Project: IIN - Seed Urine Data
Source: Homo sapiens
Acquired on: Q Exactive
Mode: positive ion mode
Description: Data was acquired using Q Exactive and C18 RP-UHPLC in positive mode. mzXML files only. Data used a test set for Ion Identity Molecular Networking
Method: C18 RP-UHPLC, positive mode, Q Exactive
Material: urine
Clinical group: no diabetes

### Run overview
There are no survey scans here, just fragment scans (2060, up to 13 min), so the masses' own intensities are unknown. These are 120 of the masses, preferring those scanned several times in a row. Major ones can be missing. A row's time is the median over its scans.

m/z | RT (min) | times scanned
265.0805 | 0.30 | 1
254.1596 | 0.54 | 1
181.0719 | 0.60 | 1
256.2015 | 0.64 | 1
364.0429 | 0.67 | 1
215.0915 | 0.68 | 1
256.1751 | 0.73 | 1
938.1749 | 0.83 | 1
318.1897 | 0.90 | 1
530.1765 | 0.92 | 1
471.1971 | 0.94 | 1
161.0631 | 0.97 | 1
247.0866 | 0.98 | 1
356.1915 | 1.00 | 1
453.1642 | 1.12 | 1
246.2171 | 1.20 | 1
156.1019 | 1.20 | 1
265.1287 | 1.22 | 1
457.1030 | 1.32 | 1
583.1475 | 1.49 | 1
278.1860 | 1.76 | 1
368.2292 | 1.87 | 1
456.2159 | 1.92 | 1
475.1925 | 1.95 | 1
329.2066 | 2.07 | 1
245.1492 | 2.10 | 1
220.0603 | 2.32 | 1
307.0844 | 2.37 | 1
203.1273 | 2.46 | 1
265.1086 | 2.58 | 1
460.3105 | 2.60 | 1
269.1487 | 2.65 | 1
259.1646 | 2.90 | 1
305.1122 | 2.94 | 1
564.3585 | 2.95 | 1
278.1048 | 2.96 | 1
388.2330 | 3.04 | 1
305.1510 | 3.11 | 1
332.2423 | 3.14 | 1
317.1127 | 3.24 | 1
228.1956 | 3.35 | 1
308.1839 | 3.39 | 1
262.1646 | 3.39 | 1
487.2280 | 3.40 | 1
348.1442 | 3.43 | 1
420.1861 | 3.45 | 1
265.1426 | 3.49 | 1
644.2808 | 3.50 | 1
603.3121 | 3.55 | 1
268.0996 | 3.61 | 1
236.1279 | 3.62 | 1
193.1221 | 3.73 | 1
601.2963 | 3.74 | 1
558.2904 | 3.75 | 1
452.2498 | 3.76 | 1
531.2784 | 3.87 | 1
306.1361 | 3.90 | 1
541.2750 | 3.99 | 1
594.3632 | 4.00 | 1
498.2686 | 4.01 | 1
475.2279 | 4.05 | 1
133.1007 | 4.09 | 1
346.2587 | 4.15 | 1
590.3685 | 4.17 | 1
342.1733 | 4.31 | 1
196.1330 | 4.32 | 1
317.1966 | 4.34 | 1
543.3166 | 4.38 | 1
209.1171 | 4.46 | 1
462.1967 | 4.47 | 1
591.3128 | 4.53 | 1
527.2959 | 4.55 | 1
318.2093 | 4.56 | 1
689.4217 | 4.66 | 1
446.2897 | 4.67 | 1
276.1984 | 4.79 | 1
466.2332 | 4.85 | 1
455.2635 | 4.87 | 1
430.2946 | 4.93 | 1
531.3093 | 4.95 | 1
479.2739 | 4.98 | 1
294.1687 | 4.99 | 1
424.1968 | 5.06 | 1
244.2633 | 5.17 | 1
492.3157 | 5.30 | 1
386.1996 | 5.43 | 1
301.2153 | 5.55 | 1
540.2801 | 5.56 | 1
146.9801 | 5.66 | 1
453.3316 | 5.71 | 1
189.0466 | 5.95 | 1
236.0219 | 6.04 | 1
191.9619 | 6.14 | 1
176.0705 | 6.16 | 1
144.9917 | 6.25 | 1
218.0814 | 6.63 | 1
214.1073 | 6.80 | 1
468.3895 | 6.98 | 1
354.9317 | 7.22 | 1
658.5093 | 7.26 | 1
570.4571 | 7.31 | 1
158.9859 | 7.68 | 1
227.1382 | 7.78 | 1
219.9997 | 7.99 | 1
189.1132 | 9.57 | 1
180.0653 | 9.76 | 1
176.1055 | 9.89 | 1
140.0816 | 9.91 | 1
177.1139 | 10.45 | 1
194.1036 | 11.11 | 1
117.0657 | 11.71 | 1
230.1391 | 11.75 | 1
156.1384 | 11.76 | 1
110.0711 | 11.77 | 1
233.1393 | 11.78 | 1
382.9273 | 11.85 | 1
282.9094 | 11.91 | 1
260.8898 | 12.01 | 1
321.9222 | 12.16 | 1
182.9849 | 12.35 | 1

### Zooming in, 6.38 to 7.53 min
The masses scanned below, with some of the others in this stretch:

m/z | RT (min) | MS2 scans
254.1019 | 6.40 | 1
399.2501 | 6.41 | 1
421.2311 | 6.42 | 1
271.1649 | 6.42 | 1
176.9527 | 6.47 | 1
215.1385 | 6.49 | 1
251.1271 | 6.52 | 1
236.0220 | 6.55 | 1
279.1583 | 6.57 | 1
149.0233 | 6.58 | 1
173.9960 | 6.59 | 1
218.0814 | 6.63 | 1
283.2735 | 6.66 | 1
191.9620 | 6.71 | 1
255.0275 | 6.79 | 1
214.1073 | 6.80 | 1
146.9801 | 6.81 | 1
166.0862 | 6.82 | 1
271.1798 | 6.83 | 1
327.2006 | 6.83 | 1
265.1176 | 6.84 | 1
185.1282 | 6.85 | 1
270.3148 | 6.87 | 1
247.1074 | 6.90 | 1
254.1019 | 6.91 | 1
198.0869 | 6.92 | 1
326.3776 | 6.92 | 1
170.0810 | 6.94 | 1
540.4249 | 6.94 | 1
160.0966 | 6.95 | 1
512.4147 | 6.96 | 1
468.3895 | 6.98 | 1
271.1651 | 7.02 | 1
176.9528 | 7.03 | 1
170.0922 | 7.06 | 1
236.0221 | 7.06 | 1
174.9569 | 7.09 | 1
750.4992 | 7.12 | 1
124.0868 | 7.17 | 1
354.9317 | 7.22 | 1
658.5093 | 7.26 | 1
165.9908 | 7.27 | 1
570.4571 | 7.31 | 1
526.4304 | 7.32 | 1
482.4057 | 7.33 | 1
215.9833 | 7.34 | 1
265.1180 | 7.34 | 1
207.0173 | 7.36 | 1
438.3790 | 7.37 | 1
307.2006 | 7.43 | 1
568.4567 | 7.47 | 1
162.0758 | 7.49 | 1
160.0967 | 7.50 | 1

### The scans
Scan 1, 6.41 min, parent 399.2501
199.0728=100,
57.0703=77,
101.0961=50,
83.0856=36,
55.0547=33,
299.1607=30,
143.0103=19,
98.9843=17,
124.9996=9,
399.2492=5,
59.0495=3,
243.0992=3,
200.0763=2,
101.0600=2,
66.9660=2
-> [M+H]+ of C18H39O7P: Tri(butoxyethyl)phosphate, CCCCOCCOP(=O)(OCCOCCCC)OCCOCCCC. (p = 0.97). Likely class: Organic phosphoric acids and derivatives.
Annotated peaks: 55.0547 = C4H7+; 57.0703 = C4H9+ (piece *CCCC); 83.0856 = C6H11+; 98.9843 = H4O4P+; 101.0961 = C6H13O+ (piece *CCOCCCC); 124.9996 = C2H6O4P+; 143.0103 = C2H8O5P+; 199.0728 = C6H16O5P+; 299.1607 = C12H28O6P+ (piece *OP(=O)(OCCOCCCC)OCCOCCCC); 399.2492 = precursor
Ranked candidates for C18H39O7P [M+H]+: Tri(butoxyethyl)phosphate, CCCCOCCOP(=O)(OCCOCCCC)OCCOCCCC 0.97; none of these 0.03

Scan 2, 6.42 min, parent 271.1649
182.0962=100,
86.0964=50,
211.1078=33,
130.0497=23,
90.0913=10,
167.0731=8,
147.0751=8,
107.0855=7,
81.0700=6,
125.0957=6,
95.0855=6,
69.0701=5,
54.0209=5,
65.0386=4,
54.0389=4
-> Tentative formulas, best first: C13H23N2O4+, score 0.89. If right, neutral C13H22N2O4, [M+H]+. If C13H23N2O4+: peaks explained: 211.1078 C10H15N2O3+, 182.0962 C13H12N+, 130.0497 C5H8NO3+, 125.0957 C8H13O+, 107.0855 C8H11+, 95.0855 C7H11+, 90.0913 C4H12NO+, 86.0964 C5H12N+, 81.0700 C6H9+, 69.0701 C5H9+, 65.0386 C5H5+.

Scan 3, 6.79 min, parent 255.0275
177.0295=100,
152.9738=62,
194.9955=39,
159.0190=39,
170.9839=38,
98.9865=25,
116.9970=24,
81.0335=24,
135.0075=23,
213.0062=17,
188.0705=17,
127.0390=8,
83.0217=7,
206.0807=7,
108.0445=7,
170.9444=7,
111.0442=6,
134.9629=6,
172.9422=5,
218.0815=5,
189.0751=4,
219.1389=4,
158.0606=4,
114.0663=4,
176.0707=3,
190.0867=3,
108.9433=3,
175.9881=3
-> Tentative formulas, best first: C9H8ClN4O3+, score 0.20. By mass alone: 127.0390 C6H7O3+, 111.0442 C6H7O2+, 108.0445 C6H6NO+, 81.0335 C5H5O+.

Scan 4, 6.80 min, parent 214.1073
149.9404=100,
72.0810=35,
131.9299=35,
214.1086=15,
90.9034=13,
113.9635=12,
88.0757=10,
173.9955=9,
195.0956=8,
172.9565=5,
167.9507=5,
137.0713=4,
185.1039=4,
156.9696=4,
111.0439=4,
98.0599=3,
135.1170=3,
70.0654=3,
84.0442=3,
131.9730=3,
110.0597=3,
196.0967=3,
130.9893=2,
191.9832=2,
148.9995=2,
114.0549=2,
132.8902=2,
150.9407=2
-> Ion formula probably C10H16NO4+. The call may need more than this one scan. Some main peaks are unassigned, so the spectrum may be mixed.

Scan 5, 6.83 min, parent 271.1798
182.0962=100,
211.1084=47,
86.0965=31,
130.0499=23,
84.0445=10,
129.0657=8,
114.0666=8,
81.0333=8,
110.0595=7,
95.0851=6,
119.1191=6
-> [M+H]+ of C17H22N2O; probably Doxylamine, CN(C)CCOC(C)(c1ccccc1)c1ccccn1 or a near isomer. (p = 0.89). Likely class: Benzene and substituted derivatives.
Annotated peaks: 81.0333 = C5H5O+; 84.0445 = C4H6NO+; 86.0965 = C5H12N+; 95.0851 = C7H11+; 110.0595 = C6H8NO+; 182.0962 = C13H12N+ (C4H11NO lost)
Ranked candidates for C17H22N2O [M+H]+: Doxylamine, CN(C)CCOC(C)(c1ccccc1)c1ccccn1 0.42; none of these 0.58

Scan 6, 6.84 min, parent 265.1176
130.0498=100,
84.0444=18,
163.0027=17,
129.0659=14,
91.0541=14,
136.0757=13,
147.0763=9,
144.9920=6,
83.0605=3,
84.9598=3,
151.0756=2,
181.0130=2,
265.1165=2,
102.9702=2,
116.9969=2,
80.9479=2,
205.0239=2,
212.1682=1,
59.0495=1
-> Neutral formula C13H16N2O4 ([M+H]+); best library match Phenylacetylglutamine, SMILES NC(=O)CCC(NC(=O)Cc1ccccc1)C(=O)O. No standard was run, so an isomer is possible. (Carboxylic acids and derivatives).
Annotated peaks: 83.0605 = C4H7N2+; 84.0444 = C4H6NO+; 91.0541 = C7H7+ benzyl/tropylium; 129.0659 = C5H9N2O2+; 130.0498 = C5H8NO3+ (piece *C(CCC(N)=O)C(=O)O); 136.0757 = C8H10NO+ (piece *NC(=O)Cc1ccccc1); 147.0763 = C5H11N2O3+ (piece *NC(CCC(N)=O)C(=O)O); 265.1165 = precursor

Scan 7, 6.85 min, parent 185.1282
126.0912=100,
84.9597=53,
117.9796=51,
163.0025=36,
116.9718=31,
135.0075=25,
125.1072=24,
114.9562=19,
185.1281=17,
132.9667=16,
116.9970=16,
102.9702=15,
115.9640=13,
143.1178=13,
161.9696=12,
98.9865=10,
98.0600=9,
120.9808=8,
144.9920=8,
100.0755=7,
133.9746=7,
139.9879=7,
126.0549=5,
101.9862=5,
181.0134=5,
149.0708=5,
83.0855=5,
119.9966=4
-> C9H17N2O2+; most likely C9H16N2O2 as [M+H]+. No structure assigned. Some main peaks are unassigned, so the spectrum may be mixed.

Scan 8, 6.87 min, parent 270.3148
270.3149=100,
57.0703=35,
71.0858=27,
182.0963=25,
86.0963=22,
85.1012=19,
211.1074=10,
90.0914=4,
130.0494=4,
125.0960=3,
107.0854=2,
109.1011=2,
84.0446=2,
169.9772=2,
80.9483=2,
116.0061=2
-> Ion formula C18H40N+; adduct and structure open. (p = 1.00). Likely class: Organonitrogen compounds.
Annotated peaks: 57.0703 = C4H9+; 71.0858 = C5H11+; 85.1012 = C6H13+; 86.0963 = C5H12N+; 270.3149 = precursor

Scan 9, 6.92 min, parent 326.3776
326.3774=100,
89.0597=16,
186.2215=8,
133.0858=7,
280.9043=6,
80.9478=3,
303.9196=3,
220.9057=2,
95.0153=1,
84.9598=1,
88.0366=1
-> Ion formula C22H48N+; adduct and structure open.

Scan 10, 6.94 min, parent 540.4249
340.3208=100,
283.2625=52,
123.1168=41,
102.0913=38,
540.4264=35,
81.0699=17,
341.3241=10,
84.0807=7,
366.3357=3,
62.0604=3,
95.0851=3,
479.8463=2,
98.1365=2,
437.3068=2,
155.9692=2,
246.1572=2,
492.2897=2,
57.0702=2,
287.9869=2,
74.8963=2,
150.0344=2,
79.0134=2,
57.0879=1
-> C31H58NO6+; most likely C31H57NO6 as [M+H]+. No structure assigned. (p = 0.95). Likely class: Fatty Acyls.
Annotated peaks: 81.0699 = C6H9+; 84.0807 = C5H10N+; 102.0913 = C5H12NO+; 123.1168 = C9H15+; 283.2625 = C18H35O2+; 340.3208 = C21H42NO2+; 540.4264 = precursor
Ranked candidates for C31H57NO6 [M+H]+: CCCCCCCCCCCCCCCC(=O)OCCN1C(C)(C)CC(OC(=O)CCC(=O)O)CC1(C)C (in silico) 0.23; none of these 0.77

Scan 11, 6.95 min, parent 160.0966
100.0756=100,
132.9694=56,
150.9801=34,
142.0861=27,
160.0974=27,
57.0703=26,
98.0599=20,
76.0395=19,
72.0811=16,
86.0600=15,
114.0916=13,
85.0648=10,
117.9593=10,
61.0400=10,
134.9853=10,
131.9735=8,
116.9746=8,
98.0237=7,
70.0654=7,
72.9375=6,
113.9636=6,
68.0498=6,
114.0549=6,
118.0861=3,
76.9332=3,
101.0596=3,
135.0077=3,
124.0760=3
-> C7H14NO3+; most likely C7H13NO3 as [M+H]+. No structure assigned. (p = 0.97).
Annotated peaks: 57.0703 = C4H9+; 68.0498 = C4H6N+ (C3H8O3 lost); 70.0654 = C4H8N+ (C3H6O3 lost); 72.0811 = C4H10N+ (C3H4O3 lost); 76.0395 = C2H6NO2+ (C5H8O lost); 85.0648 = C5H9O+ (C2H5NO2 lost); 86.0600 = C4H8NO+ (C3H6O2 lost); 98.0237 = C4H4NO2+; 98.0599 = C5H8NO+ (C2H6O2 lost); 100.0756 = C5H10NO+ (C2H4O2 lost); 114.0549 = C5H8NO2+ (C2H6O lost); 114.0916 = C6H12NO+ (CH2O2 lost); 142.0861 = C7H12NO2+ (H2O lost); 160.0974 = precursor
Ranked candidates for C7H13NO3 [M+H]+: Gly-C5:0, CCCCC(=O)NCC(=O)O 0.16; Isovalerylglycine, CC(C)CC(=O)NCC(=O)O 0.05; 2-methylbutyrylglycine, CCC(C)C(=O)NCC(=O)O 0.03; none of these 0.76

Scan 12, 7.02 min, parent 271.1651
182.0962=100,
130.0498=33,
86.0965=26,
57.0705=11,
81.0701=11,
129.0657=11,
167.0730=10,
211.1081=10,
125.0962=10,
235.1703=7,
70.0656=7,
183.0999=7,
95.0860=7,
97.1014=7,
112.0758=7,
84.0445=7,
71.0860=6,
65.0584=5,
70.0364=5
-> By mass alone: 130.0498 C5H8NO3+, 129.0657 C5H9N2O2+, 125.0962 C8H13O+, 112.0758 C6H10NO+, 97.1014 C7H13+, 95.0860 C7H11+, 86.0965 C5H12N+, 84.0445 C4H6NO+, 81.0701 C6H9+, 71.0860 C5H11+, 70.0656 C4H8N+, 57.0705 C4H9+. Often a marker: 86.0965 (leucine or isoleucine immonium); isomers are possible.

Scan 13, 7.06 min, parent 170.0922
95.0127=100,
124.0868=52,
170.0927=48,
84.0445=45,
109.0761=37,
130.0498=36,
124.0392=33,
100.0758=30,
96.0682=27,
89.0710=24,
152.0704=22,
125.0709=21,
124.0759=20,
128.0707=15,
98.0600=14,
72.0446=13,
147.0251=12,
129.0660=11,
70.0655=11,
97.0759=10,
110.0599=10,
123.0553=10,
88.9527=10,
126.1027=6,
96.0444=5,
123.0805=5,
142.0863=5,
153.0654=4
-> C7H12N3O2+; most likely C7H11N3O2 as [M+H]+. No structure assigned. (p = 0.96). Likely class: Carboxylic acids and derivatives.
Annotated peaks: 70.0655 = C4H8N+; 72.0446 = C3H6NO+ (C4H6N2O lost); 84.0445 = C4H6NO+ (C3H6N2O lost); 89.0710 = C3H9N2O+ (C4H3NO lost); 95.0127 = C5H3O2+ (C2H9N3 lost); 96.0444 = C5H6NO+ (C2H6N2O lost); 97.0759 = C5H9N2+ (C2H3NO2 lost); 98.0600 = C5H8NO+ (C2H4N2O lost); 100.0758 = C5H10NO+ (C2H2N2O lost); 109.0761 = C6H9N2+ (CH3NO2 lost); 110.0599 = C6H8NO+ (CH4N2O lost); 123.0553 = C6H7N2O+ (CH5NO lost); 124.0392 = C6H6NO2+ (CH6N2 lost); 124.0868 = C6H10N3+ (CH2O2 lost); 125.0709 = C6H9N2O+ (CH3NO lost); 126.1027 = C6H12N3+ (CO2 lost); 128.0707 = C6H10NO2+ (CH2N2 lost); 129.0660 = C5H9N2O2+ (C2H3N lost); 153.0654 = C7H9N2O2+ (NH3 lost); 170.0927 = precursor
Ranked candidates: 3-methylhistidine, C[n+]1c[nH]cc1CC(N)C(=O)O as [M+H]+ 0.07; 1-Methyl-L-histidine, Cn1cnc(CC(N)C(=O)O)c1 as [M+H]+ 0.06; none of these 0.87

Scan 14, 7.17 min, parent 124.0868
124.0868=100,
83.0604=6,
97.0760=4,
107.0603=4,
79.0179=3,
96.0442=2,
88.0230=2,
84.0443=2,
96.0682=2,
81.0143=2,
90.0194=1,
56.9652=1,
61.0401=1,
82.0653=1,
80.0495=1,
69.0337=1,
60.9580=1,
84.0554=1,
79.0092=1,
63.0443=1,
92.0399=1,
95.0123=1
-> Ion formula C6H10N3+; adduct and structure open. (p = 1.00). Likely class: Diazines.
Annotated peaks: 80.0495 = C5H6N+ (CH4N2 lost); 82.0653 = C5H8N+ (CH2N2 lost); 83.0604 = C4H7N2+ (C2H3N lost); 84.0554 = C3H6N3+ (C3H4 lost); 97.0760 = C5H9N2+ (HCN lost); 107.0603 = C6H7N2+ (NH3 lost); 124.0868 = precursor

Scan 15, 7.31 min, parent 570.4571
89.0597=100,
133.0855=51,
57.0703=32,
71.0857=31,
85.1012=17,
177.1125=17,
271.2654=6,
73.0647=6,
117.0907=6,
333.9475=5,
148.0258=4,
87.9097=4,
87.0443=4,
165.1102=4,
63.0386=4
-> [M+NH4]+ of C29H60O9; a weak lead is CCCCCCCCCCCCCOCCOCCOCCOCCOCCOCCOCCOCCO or something close to it. (p = 0.54). Likely class: Organooxygen compounds.
Annotated peaks: 57.0703 = C4H9+; 71.0857 = C5H11+; 73.0647 = C4H9O+; 85.1012 = C6H13+; 87.0443 = C4H7O2+; 89.0597 = C4H9O2+; 117.0907 = C6H13O2+; 133.0855 = C6H13O3+; 177.1125 = C8H17O4+

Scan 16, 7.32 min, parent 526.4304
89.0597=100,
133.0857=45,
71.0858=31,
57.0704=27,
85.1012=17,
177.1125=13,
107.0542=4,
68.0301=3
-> [M+NH4]+ of C27H56O8; a weak lead is CCCCCCCCCCCCCOCCOCCOCCOCCOCCOCCOCCO or something close to it. (p = 0.70). Likely class: Organooxygen compounds.
Annotated peaks: 57.0704 = C4H9+; 71.0858 = C5H11+; 85.1012 = C6H13+

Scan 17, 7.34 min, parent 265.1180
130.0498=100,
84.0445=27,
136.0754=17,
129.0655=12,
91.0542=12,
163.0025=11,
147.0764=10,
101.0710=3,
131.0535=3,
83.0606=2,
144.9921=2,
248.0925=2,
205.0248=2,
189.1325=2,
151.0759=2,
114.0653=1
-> Level 2: Phenylacetylglutamine | C13H16N2O4 | [M+H]+ | NC(=O)CCC(NC(=O)Cc1ccccc1)C(=O)O Stereochemistry is not determined. (Organic acids and derivatives / Carboxylic acids and derivatives).
Annotated peaks: 83.0606 = C4H7N2+; 84.0445 = C4H6NO+; 91.0542 = C7H7+ benzyl/tropylium; 101.0710 = C4H9N2O+; 129.0655 = C5H9N2O2+; 130.0498 = C5H8NO3+ (piece *C(CCC(N)=O)C(=O)O); 136.0754 = C8H10NO+ (piece *NC(=O)Cc1ccccc1); 147.0764 = C5H11N2O3+ (piece *NC(CCC(N)=O)C(=O)O); 248.0925 = C13H14NO4+ (NH3 lost)

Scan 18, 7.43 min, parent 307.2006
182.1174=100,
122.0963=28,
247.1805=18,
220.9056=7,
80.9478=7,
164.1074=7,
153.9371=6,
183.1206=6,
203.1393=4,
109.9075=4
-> Ion formula probably C17H27N2O3+. (p = 0.51).
Annotated peaks: 122.0963 = C8H12N+; 164.1074 = C10H14NO+; 182.1174 = C10H16NO2+; 247.1805 = C15H23N2O+ (C2H4O2 lost)

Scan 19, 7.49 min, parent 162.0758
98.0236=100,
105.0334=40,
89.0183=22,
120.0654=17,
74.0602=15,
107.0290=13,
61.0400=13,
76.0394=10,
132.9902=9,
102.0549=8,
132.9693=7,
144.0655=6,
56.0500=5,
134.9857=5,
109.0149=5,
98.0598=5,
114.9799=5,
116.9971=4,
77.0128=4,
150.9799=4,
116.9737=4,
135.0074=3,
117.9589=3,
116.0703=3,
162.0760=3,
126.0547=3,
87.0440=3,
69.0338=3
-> C6H12NO4+; most likely C6H11NO4 as [M+H]+. No structure assigned. (p = 0.97).
Annotated peaks: 56.0500 = C3H6N+; 74.0602 = C3H8NO+ (C3H4O3 lost); 76.0394 = C2H6NO2+ (C4H6O2 lost); 98.0236 = C4H4NO2+; 98.0598 = C5H8NO+ (CH2O2 + H2O lost); 102.0549 = C4H8NO2+ (C2H4O2 lost); 120.0654 = C4H10NO3+ (C2H2O lost); 144.0655 = C6H10NO3+ (H2O lost); 162.0760 = precursor
Ranked candidates for C6H11NO4 [M+H]+: N-acetyl-threonine, CC(=O)NC(C(=O)O)C(C)O 0.06; 3-hydroxybutyroyl glycine, CC(O)CC(=O)NCC(=O)O 0.04; none of these 0.90

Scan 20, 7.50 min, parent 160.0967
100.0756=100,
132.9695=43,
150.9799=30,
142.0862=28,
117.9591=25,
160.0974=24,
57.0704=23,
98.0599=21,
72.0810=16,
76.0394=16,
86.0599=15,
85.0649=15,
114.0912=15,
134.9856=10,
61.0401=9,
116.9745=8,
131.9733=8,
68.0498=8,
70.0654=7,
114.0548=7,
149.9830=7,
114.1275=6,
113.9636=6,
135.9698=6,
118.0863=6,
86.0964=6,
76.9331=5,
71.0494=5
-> C7H14NO3+; most likely C7H13NO3 as [M+H]+. No structure assigned. (p = 0.97).
Annotated peaks: 57.0704 = C4H9+; 68.0498 = C4H6N+ (C3H8O3 lost); 70.0654 = C4H8N+ (C3H6O3 lost); 71.0494 = C4H7O+ (C3H7NO2 lost); 72.0810 = C4H10N+ (C3H4O3 lost); 76.0394 = C2H6NO2+ (C5H8O lost); 85.0649 = C5H9O+ (C2H5NO2 lost); 86.0599 = C4H8NO+ (C3H6O2 lost); 86.0964 = C5H12N+ (C2H2O3 lost); 98.0599 = C5H8NO+ (C2H6O2 lost); 100.0756 = C5H10NO+ (C2H4O2 lost); 114.0548 = C5H8NO2+ (C2H6O lost); 114.0912 = C6H12NO+ (CH2O2 lost); 118.0863 = C5H12NO2+ (C2H2O lost); 142.0862 = C7H12NO2+ (H2O lost); 160.0974 = precursor
Ranked candidates for C7H13NO3 [M+H]+: Gly-C5:0, CCCCC(=O)NCC(=O)O 0.17; Isovalerylglycine, CC(C)CC(=O)NCC(=O)O 0.05; 2-methylbutyrylglycine, CCC(C)C(=O)NCC(=O)O 0.03; none of these 0.75

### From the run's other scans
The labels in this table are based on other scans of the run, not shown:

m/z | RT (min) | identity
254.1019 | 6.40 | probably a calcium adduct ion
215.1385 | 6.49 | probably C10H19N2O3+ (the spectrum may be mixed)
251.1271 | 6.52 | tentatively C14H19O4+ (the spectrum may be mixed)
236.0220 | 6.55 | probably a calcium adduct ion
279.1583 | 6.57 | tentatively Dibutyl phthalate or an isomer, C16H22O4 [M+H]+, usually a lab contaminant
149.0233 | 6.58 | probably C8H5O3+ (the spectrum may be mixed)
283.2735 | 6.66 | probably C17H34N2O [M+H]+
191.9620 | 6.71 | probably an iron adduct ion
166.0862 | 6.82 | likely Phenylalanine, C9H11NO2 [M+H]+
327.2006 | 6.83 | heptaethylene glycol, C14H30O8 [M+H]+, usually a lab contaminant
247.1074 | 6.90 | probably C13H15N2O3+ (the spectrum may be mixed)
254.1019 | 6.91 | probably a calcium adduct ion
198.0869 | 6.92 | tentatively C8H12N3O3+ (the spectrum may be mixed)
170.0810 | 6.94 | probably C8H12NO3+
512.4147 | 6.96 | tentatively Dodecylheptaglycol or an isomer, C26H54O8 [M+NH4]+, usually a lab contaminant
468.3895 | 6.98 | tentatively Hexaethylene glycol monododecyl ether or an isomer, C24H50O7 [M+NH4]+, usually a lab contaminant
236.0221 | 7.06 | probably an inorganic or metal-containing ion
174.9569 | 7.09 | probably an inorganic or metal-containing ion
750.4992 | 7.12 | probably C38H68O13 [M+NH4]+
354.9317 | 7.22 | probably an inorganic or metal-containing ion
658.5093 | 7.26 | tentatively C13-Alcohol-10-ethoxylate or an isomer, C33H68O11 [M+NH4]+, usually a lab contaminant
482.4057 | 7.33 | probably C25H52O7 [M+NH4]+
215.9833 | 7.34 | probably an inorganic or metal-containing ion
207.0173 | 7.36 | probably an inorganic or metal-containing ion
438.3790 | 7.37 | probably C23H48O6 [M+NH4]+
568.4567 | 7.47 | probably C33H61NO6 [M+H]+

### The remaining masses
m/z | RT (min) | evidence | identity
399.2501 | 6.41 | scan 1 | Tri(butoxyethyl)phosphate, C18H39O7P [M+H]+, usually a lab contaminant
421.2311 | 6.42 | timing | probably [M+Na]+ of the molecule that gives 399.2501 (Tri(butoxyethyl)phosphate), usually a lab contaminant
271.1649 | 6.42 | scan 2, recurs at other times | not assigned (perhaps background, or a peak's tail)
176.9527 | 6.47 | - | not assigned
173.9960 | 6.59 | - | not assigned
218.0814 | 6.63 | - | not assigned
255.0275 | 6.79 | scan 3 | not assigned
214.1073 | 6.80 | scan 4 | tentatively C10H16NO4+ (the spectrum may be mixed)
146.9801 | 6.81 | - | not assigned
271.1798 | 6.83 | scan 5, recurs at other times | likely Doxylamine or an isomer, C17H22N2O [M+H]+ (perhaps background, or a peak's tail)
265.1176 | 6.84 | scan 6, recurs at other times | putatively Phenylacetylglutamine, C13H16N2O4 [M+H]+ (perhaps background, or a peak's tail)
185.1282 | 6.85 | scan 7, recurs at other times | probably C9H16N2O2 [M+H]+ (the spectrum may be mixed) (perhaps background, or a peak's tail)
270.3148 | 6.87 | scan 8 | C18H40N+
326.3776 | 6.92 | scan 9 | probably C22H48N+
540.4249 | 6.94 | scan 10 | probably C31H57NO6 [M+H]+
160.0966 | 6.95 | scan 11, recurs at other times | probably C7H13NO3 [M+H]+ (perhaps background, or a peak's tail)
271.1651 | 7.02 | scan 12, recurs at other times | not assigned (perhaps background, or a peak's tail)
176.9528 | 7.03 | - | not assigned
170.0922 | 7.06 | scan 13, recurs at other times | probably C7H11N3O2 [M+H]+ (perhaps background, or a peak's tail)
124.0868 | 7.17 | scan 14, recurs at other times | C6H10N3+ (perhaps background, or a peak's tail)
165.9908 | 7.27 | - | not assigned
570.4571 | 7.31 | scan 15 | tentatively CCCCCCCCCCCCCOCCOCCOCCOCCOCCOCCOCCOCCO or an isomer, C29H60O9 [M+NH4]+, usually a lab contaminant
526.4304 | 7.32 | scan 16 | tentatively CCCCCCCCCCCCCOCCOCCOCCOCCOCCOCCOCCO or an isomer, C27H56O8 [M+NH4]+, usually a lab contaminant
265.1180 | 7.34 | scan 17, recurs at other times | putatively Phenylacetylglutamine, C13H16N2O4 [M+H]+ (perhaps background, or a peak's tail)
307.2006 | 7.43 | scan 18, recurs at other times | tentatively C17H27N2O3+ (perhaps background, or a peak's tail)
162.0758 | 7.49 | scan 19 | probably C6H11NO4 [M+H]+
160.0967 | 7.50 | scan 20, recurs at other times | probably C7H13NO3 [M+H]+ (perhaps background, or a peak's tail)

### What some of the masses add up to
- At 6.41 min, 2 masses probably come from one molecule, Tri(butoxyethyl)phosphate (C18H39O7P), usually a lab contaminant: 399.2501 [M+H]+ and 421.2311 [M+Na]+.